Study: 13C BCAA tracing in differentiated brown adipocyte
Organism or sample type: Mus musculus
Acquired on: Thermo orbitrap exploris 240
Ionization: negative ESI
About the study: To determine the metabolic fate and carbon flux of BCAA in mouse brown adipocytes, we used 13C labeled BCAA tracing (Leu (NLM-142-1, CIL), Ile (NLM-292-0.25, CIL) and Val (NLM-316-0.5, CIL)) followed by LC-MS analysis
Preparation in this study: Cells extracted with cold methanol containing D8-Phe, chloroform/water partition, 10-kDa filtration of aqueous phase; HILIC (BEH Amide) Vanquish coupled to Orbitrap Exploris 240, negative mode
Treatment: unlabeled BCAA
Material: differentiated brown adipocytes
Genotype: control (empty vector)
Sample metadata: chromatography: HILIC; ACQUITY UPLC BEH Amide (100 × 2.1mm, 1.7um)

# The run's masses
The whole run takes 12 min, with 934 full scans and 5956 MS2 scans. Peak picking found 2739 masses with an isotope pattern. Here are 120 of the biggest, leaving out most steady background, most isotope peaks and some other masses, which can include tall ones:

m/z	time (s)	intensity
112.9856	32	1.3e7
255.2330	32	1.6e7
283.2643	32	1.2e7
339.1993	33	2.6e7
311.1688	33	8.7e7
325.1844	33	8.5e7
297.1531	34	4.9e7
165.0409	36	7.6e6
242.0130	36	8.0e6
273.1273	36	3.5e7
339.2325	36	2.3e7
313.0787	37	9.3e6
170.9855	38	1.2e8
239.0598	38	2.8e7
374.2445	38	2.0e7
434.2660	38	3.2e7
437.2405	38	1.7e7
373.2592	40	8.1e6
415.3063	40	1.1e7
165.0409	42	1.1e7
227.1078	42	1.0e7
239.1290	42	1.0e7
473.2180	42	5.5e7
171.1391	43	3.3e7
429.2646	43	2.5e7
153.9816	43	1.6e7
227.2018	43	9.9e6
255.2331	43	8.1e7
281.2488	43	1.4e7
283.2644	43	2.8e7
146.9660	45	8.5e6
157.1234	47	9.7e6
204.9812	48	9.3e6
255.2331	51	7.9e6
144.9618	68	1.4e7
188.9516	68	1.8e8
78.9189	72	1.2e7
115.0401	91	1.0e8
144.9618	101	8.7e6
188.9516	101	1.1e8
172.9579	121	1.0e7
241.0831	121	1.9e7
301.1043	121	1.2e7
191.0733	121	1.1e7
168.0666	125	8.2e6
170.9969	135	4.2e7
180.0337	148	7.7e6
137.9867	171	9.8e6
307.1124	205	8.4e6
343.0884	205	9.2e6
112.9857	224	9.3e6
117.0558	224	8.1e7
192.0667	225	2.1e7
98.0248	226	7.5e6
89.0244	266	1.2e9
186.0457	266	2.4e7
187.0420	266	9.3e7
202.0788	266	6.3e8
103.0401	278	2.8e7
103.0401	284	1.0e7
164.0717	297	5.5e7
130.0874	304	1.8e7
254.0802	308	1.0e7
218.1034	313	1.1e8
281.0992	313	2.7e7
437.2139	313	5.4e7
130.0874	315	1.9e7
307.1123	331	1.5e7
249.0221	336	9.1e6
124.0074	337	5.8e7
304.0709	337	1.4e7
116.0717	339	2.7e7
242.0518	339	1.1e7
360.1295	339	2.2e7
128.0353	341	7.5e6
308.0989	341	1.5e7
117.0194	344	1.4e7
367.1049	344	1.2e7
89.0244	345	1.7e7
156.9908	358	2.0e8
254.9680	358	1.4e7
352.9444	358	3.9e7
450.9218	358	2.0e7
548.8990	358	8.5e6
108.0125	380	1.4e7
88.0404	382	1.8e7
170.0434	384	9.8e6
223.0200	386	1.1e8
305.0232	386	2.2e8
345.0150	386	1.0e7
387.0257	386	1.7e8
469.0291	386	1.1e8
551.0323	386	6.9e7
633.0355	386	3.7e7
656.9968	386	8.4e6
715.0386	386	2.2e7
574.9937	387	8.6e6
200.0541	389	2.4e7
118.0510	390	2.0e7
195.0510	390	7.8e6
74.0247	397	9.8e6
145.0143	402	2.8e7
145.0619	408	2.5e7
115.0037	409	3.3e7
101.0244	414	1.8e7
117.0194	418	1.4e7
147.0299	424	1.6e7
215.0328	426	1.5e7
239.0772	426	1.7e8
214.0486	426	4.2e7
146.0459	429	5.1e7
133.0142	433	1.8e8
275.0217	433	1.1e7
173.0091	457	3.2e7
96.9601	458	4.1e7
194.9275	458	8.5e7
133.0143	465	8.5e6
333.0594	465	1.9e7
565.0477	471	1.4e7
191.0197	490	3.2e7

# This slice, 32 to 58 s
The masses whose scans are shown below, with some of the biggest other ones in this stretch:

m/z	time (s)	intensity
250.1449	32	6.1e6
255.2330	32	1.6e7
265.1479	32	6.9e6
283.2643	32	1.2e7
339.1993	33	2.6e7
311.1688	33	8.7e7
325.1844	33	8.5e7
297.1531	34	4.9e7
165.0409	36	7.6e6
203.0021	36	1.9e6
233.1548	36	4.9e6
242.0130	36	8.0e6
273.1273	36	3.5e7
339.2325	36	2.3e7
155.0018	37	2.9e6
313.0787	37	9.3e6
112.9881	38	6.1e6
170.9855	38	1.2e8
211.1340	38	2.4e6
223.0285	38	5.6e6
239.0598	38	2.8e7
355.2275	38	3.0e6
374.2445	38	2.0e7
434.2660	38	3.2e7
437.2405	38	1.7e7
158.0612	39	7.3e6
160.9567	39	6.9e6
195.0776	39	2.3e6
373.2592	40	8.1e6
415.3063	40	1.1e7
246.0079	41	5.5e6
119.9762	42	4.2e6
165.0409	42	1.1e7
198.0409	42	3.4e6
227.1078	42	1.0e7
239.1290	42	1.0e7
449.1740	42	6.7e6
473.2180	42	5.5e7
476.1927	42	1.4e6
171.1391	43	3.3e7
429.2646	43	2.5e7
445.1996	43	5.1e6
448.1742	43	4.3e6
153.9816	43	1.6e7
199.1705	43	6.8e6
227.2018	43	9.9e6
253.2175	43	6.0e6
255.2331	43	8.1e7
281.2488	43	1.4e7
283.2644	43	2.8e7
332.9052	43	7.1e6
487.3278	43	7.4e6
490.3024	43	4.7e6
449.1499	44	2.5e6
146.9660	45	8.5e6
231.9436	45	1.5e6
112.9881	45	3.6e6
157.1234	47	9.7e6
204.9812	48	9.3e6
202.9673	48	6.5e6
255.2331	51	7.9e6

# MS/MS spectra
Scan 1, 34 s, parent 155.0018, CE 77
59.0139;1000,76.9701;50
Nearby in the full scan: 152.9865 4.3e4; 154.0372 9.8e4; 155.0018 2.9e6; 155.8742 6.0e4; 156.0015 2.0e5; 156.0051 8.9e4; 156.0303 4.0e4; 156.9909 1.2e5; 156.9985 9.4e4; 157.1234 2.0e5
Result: C3H7O5S- fits the precursor's mass; [M-H]- of C3H8O5S. Structure not assigned.
Peaks:
  m/z 76.9701 CHO2S- loss of C2H6O3
  m/z 59.0139 C2H3O2- loss of CH4O3S

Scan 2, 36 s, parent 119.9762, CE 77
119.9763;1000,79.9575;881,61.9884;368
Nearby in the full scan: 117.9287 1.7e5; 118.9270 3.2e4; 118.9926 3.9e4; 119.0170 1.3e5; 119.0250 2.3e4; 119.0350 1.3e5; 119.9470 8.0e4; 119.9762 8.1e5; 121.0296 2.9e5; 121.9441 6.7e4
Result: The ion is C2H2NO3S-. (p = 0.99)

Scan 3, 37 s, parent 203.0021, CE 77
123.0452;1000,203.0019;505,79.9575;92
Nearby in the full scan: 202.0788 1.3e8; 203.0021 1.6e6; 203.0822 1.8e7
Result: Likely formula C7H8O5S ([M-H]-, ion C7H7O5S-). (p = 1.00).
Peaks:
  m/z 203.0019 C7H7O5S- precursor
  m/z 123.0452 C7H7O2- loss of SO3
Ranked candidates for C7H8O5S [M-H]-:
  7% [3-(hydroxymethyl)phenyl] hydrogen sulfate, O=S(=O)(O)Oc1cccc(CO)c1 (in silico)
  6% O=S(=O)(O)Oc1ccccc1CO (in silico)
  3% [4-(hydroxymethyl)phenyl] hydrogen sulfate, O=S(=O)(O)Oc1ccc(CO)cc1 (in silico)
  84% not listed

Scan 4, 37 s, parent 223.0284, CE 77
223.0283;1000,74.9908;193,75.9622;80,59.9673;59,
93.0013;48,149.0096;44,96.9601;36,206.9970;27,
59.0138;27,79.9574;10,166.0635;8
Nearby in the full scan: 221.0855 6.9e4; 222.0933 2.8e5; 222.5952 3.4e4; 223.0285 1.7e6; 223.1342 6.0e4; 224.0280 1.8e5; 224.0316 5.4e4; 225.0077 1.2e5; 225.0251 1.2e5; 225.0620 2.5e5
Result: Level 4: C7H11O6S-.
Peaks:
  m/z 223.0283 C7H11O6S- precursor
  m/z 206.9970 C6H7O6S- loss of CH4
  m/z 149.0096 C4H5O6- loss of C3H6S
  m/z 96.9601 HO4S-
  m/z 93.0013 C2H5O2S-
  m/z 74.9908 C2H3OS-
  m/z 59.0138 C2H3O2-

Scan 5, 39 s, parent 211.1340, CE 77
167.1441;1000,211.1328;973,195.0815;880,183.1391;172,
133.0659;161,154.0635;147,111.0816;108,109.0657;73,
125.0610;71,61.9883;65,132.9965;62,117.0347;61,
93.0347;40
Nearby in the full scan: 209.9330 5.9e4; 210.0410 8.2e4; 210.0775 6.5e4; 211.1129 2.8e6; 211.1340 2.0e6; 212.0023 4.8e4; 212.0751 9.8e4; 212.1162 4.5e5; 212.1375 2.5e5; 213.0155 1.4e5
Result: Likely formula C12H20O3 ([M-H]-, ion C12H19O3-). (p = 0.92).
Peaks:
  m/z 211.1328 C12H19O3- precursor
  m/z 183.1391 C11H19O2- loss of CO
  m/z 167.1441 C11H19O- loss of CO2
  m/z 154.0635 C8H10O3-•
  m/z 133.0659 C9H9O-
  m/z 125.0610 C7H9O2- loss of C5H10O
  m/z 111.0816 C7H11O-
  m/z 109.0657 C7H9O-
  m/z 93.0347 C6H5O-

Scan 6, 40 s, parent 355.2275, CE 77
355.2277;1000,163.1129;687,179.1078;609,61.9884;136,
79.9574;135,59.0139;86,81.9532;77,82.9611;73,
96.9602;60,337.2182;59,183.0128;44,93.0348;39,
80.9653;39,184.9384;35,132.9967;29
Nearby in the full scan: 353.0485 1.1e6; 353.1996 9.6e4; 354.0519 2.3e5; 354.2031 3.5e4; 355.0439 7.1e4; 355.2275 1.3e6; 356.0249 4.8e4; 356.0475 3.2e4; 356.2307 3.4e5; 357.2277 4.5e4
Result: The ion is C23H31O3-. (p = 0.93). Class: Benzene and substituted derivatives.
Peaks:
  m/z 355.2277 C23H31O3- precursor
  m/z 337.2182 C23H29O2- loss of H2O
  m/z 179.1078 C11H15O2-
  m/z 163.1129 C11H15O-
  m/z 93.0348 C6H5O-
  m/z 59.0139 C2H3O2-

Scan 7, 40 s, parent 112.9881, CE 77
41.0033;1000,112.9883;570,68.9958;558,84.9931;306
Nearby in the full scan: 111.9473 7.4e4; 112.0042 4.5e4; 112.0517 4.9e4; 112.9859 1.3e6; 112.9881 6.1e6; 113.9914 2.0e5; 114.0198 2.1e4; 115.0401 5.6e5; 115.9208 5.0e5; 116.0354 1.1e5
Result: Likely formula C4H2O4 ([M-H]-, ion C4HO4-). (p = 0.99).
Peaks:
  m/z 112.9883 C4HO4- precursor
  m/z 84.9931 C3HO3- loss of CO
  m/z 41.0033 C2HO- loss of C2O3
Ranked candidates for C4H2O4 [M-H]-:
  12% 1,4-dioxine-2,3-dione, O=c1occoc1=O
  9% O=C1C=C(O)OC1=O (in silico)
  9% 4-hydroxyfuran-2,3-dione, O=C1OC=C(O)C1=O
  70% not listed

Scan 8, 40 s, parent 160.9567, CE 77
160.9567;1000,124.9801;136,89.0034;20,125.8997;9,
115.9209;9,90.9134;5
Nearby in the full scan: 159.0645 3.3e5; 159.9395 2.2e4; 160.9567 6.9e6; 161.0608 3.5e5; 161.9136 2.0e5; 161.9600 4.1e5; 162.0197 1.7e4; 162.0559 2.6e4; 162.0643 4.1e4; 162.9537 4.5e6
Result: Likely formula C6H4Cl2O ([M-H]-, ion C6H3Cl2O-). (p = 0.96).
Ranked candidates for C6H4Cl2O [M-H]-:
  16% 3,4-Dichlorophenol, Oc1ccc(Cl)c(Cl)c1
  12% 2,5-Dichlorophenol, Oc1cc(Cl)ccc1Cl
  9% 2,4-Dichlorophenol, Oc1ccc(Cl)cc1Cl
  5% 2,6-Dichlorophenol, Oc1c(Cl)cccc1Cl
  5% 2,3-Dichlorophenol, Oc1cccc(Cl)c1Cl
  53% not listed

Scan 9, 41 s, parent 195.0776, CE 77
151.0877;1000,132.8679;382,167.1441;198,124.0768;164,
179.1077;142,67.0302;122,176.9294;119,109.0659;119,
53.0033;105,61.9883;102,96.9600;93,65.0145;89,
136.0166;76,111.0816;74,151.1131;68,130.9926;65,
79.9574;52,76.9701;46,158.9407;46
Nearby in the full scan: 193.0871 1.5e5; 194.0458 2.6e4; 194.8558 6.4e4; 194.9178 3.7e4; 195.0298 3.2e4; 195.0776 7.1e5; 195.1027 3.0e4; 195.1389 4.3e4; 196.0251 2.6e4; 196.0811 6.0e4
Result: The ion is C9H11N2O3-. (p = 1.00).
Peaks:
  m/z 151.0877 C8H11N2O- loss of CO2
  m/z 124.0768 C7H10NO- loss of C2HNO2
  m/z 111.0816 C7H11O- loss of C2N2O2
  m/z 109.0659 C7H9O- loss of C2H2N2O2
  m/z 67.0302 C3H3N2-
  m/z 65.0145 C3HN2-
  m/z 53.0033 C3HO-

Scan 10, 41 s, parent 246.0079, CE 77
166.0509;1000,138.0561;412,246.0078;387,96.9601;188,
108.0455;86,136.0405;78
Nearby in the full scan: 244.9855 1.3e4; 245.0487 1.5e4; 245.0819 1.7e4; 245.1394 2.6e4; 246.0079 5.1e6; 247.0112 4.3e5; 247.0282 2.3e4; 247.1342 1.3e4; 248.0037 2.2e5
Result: Likely formula C8H9NO6S ([M-H]-, ion C8H8NO6S-). (p = 1.00).
Peaks:
  m/z 246.0078 C8H8NO6S- precursor
  m/z 166.0509 C8H8NO3- loss of SO3
  m/z 138.0561 C7H8NO2-
  m/z 136.0405 C7H6NO2-
  m/z 108.0455 C6H6NO-
  m/z 96.9601 HO4S-
Ranked candidates for C8H9NO6S [M-H]-:
  14% Cc1ncc(CO)c(C=O)c1OS(=O)(=O)O
  86% not listed

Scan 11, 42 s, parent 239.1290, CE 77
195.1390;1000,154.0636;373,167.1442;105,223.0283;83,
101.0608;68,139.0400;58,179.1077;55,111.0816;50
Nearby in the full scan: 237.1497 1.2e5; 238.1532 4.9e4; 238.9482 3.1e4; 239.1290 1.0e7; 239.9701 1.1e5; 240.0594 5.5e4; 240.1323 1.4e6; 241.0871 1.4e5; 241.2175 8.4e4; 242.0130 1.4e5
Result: Likely formula C13H20O4 ([M-H]-, ion C13H19O4-). (p = 0.99).
Peaks:
  m/z 195.1390 C12H19O2- loss of CO2
  m/z 179.1077 C11H15O2- loss of C2H4O2
  m/z 167.1442 C11H19O- loss of C2O3
  m/z 154.0636 C8H10O3-•
  m/z 139.0400 C7H7O3-
  m/z 111.0816 C7H11O-
  m/z 101.0608 C5H9O2-
Ranked candidates for C13H20O4 [M-H]-:
  7% CC(C)CC(=O)C1=C(O)C(CC(C)C)OC1=O
  7% CC(C)(C)C(=O)C1(O)OC(=O)C=C1C(C)(C)C (in silico)
  86% not listed

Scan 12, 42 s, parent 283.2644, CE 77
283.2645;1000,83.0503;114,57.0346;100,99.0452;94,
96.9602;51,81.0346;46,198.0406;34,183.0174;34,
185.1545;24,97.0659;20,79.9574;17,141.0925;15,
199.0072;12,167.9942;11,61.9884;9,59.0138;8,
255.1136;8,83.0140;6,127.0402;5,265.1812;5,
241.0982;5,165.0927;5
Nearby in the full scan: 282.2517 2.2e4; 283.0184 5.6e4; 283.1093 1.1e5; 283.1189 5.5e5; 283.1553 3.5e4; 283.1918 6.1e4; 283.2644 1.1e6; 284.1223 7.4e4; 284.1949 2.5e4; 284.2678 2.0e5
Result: The ion is C18H35O2-. (p = 0.95).
Peaks:
  m/z 283.2645 C18H35O2- precursor
  m/z 185.1545 C11H21O2- loss of C7H14
  m/z 141.0925 C8H13O2-
  m/z 99.0452 C5H7O2-
  m/z 97.0659 C6H9O-
  m/z 83.0503 C5H7O-
  m/z 81.0346 C5H5O-
  m/z 59.0138 C2H3O2-
  m/z 57.0346 C3H5O-

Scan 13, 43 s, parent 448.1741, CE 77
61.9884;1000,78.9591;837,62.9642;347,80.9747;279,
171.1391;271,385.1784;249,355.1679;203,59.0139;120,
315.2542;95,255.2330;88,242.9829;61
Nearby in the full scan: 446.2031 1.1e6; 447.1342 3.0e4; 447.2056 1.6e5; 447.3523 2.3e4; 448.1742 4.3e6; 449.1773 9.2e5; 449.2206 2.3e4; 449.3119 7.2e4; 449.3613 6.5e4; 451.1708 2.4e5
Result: Level 4: C19H31NO9P-.
Peaks:
  m/z 355.1679 C18H28O5P- loss of CH3NO4
  m/z 255.2330 C16H31O2-
  m/z 171.1391 C10H19O2-
  m/z 80.9747 H2O3P-
  m/z 78.9591 O3P-
  m/z 59.0139 C2H3O2-

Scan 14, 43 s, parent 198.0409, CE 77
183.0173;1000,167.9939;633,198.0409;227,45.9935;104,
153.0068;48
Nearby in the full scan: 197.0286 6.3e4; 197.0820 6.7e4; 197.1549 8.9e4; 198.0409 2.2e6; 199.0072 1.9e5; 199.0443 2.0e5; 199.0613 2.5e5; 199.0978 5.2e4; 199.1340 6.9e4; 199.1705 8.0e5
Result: The ion is C8H8NO5-. (p = 1.00).
Peaks:
  m/z 198.0409 C8H8NO5- precursor
  m/z 183.0173 C7H5NO5-•

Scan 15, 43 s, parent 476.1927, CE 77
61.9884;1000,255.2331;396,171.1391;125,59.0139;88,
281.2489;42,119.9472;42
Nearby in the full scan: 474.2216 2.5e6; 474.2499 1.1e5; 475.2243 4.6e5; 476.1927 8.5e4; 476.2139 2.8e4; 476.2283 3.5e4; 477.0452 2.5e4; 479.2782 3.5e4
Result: Low-mass fragments fit 171.1391 C10H19O2-, 59.0139 C2H3O2-. Formula: undetermined. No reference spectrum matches.

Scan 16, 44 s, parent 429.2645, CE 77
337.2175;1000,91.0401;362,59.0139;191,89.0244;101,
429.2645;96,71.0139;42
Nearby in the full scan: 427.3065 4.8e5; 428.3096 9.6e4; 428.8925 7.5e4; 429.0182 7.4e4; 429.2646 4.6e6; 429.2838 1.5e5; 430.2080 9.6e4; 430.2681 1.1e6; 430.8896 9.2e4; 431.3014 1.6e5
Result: Ion formula probably C26H37O5-. (p = 0.83).
Peaks:
  m/z 429.2645 C26H37O5- precursor
  m/z 337.2175 C23H29O2- loss of C3H8O3
  m/z 91.0401 C3H7O3-
  m/z 89.0244 C3H5O3-
  m/z 71.0139 C3H3O2-
  m/z 59.0139 C2H3O2-

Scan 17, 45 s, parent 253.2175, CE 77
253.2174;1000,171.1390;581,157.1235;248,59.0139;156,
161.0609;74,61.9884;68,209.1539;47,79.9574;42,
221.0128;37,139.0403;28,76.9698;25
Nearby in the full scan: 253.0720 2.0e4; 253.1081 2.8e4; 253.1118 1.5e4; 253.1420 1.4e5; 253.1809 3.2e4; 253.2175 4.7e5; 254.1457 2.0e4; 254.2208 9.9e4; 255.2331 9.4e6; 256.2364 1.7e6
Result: The ion is C16H29O2-. (p = 0.99). Class: Fatty Acyls.
Peaks:
  m/z 253.2174 C16H29O2- precursor
  m/z 209.1539 C13H21O2- loss of C3H8
  m/z 171.1390 C10H19O2- loss of C6H10
  m/z 157.1235 C9H17O2- loss of C7H12
  m/z 59.0139 C2H3O2-

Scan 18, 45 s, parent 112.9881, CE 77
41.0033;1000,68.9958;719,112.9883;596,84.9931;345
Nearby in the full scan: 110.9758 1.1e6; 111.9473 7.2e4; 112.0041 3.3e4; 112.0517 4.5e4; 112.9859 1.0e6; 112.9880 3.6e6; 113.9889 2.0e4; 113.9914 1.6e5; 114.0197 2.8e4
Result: Likely formula C4H2O4 ([M-H]-, ion C4HO4-). (p = 0.99).
Peaks:
  m/z 112.9883 C4HO4- precursor
  m/z 84.9931 C3HO3- loss of CO
  m/z 41.0033 C2HO- loss of C2O3
Ranked candidates for C4H2O4 [M-H]-:
  12% 1,4-dioxine-2,3-dione, O=c1occoc1=O
  9% O=C1C=C(O)OC1=O (in silico)
  9% 4-hydroxyfuran-2,3-dione, O=C1OC=C(O)C1=O
  70% not listed

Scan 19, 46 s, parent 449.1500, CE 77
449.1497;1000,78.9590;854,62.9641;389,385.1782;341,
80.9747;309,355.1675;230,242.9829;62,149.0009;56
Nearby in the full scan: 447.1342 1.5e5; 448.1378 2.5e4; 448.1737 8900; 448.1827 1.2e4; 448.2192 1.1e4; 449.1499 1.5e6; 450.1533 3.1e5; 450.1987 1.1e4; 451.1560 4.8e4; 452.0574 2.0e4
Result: Likely formula C19H32O8P2 ([M-H]-, ion C19H31O8P2-). (p = 0.72).
Peaks:
  m/z 449.1497 C19H31O8P2- precursor
  m/z 355.1675 C18H28O5P- loss of CH3O3P
  m/z 242.9829 C5H9O7P2-
  m/z 149.0009 C4H6O4P-
  m/z 80.9747 H2O3P-
  m/z 78.9590 O3P-

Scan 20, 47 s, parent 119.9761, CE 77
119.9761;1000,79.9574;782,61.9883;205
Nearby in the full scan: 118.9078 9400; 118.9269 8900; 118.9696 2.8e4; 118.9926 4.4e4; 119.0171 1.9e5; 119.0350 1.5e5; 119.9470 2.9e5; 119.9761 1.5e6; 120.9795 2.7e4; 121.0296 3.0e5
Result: The ion is C2H2NO3S-. (p = 0.99)

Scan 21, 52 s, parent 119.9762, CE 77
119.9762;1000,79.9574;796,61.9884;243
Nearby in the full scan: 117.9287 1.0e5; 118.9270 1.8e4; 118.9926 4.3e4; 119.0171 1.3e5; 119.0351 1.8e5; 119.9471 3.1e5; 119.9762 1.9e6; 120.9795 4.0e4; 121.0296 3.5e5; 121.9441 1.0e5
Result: The ion is C2H2NO3S-. (p = 0.99)

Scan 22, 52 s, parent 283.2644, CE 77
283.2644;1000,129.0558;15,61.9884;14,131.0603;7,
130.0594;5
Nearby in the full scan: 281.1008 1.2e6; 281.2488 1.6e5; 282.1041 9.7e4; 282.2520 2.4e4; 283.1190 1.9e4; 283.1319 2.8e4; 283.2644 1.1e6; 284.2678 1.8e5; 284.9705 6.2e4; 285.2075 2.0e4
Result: Ion formula probably C18H35O2-.

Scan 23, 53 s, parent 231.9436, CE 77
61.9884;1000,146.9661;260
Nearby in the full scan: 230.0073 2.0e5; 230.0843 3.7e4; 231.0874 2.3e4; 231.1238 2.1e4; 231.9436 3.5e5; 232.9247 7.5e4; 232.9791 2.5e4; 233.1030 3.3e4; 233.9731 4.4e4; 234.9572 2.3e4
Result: Reads as inorganic or metal-containing ion. (p = 0.80)

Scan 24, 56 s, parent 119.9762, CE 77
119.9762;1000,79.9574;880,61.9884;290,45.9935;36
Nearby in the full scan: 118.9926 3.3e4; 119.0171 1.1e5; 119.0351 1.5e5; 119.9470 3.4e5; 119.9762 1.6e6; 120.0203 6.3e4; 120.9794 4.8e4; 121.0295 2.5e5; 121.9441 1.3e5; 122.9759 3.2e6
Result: The ion is C2H2NO3S-. (p = 0.99)

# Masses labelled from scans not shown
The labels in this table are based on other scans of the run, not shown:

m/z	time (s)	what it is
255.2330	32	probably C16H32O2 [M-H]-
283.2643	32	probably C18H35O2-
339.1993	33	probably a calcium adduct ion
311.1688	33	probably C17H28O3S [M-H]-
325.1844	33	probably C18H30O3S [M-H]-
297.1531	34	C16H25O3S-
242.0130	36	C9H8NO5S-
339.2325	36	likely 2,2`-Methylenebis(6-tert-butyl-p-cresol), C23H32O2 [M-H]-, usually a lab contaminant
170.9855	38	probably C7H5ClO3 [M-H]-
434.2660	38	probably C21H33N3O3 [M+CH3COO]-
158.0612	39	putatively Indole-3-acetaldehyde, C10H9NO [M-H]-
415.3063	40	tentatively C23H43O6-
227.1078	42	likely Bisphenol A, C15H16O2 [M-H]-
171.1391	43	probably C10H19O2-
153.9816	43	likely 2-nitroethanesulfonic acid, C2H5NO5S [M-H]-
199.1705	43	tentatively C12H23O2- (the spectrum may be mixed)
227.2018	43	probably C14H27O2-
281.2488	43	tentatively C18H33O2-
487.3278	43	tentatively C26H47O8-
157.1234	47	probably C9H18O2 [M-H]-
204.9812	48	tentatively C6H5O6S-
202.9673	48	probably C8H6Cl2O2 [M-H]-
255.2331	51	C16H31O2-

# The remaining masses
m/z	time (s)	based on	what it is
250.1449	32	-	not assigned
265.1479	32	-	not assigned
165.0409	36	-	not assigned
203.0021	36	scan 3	probably C7H8O5S [M-H]-
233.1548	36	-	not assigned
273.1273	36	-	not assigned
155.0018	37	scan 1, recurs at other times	probably C3H8O5S [M-H]- (perhaps background, or a peak's tail)
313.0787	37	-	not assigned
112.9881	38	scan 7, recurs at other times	probably C4H2O4 [M-H]- (perhaps background, or a peak's tail)
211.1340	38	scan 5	probably C12H20O3 [M-H]-
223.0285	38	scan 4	C7H11O6S-
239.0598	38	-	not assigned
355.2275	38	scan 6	C23H31O3-
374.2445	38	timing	probably [M-H]- of the molecule that gives 434.2660 (C21H33N3O3)
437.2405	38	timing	probably [M+NO3]- of the molecule that gives 434.2660 (C21H33N3O3)
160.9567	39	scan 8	probably C6H4Cl2O [M-H]-
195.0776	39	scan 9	C9H11N2O3-
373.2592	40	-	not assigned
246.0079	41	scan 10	probably C8H9NO6S [M-H]-
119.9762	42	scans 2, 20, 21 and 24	C2H2NO3S-
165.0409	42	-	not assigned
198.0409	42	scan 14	C8H8NO5-
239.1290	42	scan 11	probably C13H20O4 [M-H]-
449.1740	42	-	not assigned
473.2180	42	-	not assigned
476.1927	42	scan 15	not assigned
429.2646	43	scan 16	tentatively C26H37O5-
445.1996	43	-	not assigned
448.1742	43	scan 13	C19H31NO9P-
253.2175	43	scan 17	C16H29O2-
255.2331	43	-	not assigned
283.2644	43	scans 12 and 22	C18H35O2-
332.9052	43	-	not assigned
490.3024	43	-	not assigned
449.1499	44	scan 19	probably C19H32O8P2 [M-H]-
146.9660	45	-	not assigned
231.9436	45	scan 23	probably an inorganic or metal-containing ion
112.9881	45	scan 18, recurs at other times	probably C4H2O4 [M-H]- (perhaps background, or a peak's tail)

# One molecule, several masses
- At 38 s, 3 masses probably come from one molecule, C21H33N3O3: 434.2660 [M+CH3COO]-, 374.2445 [M-H]- and 437.2405 [M+NO3]-.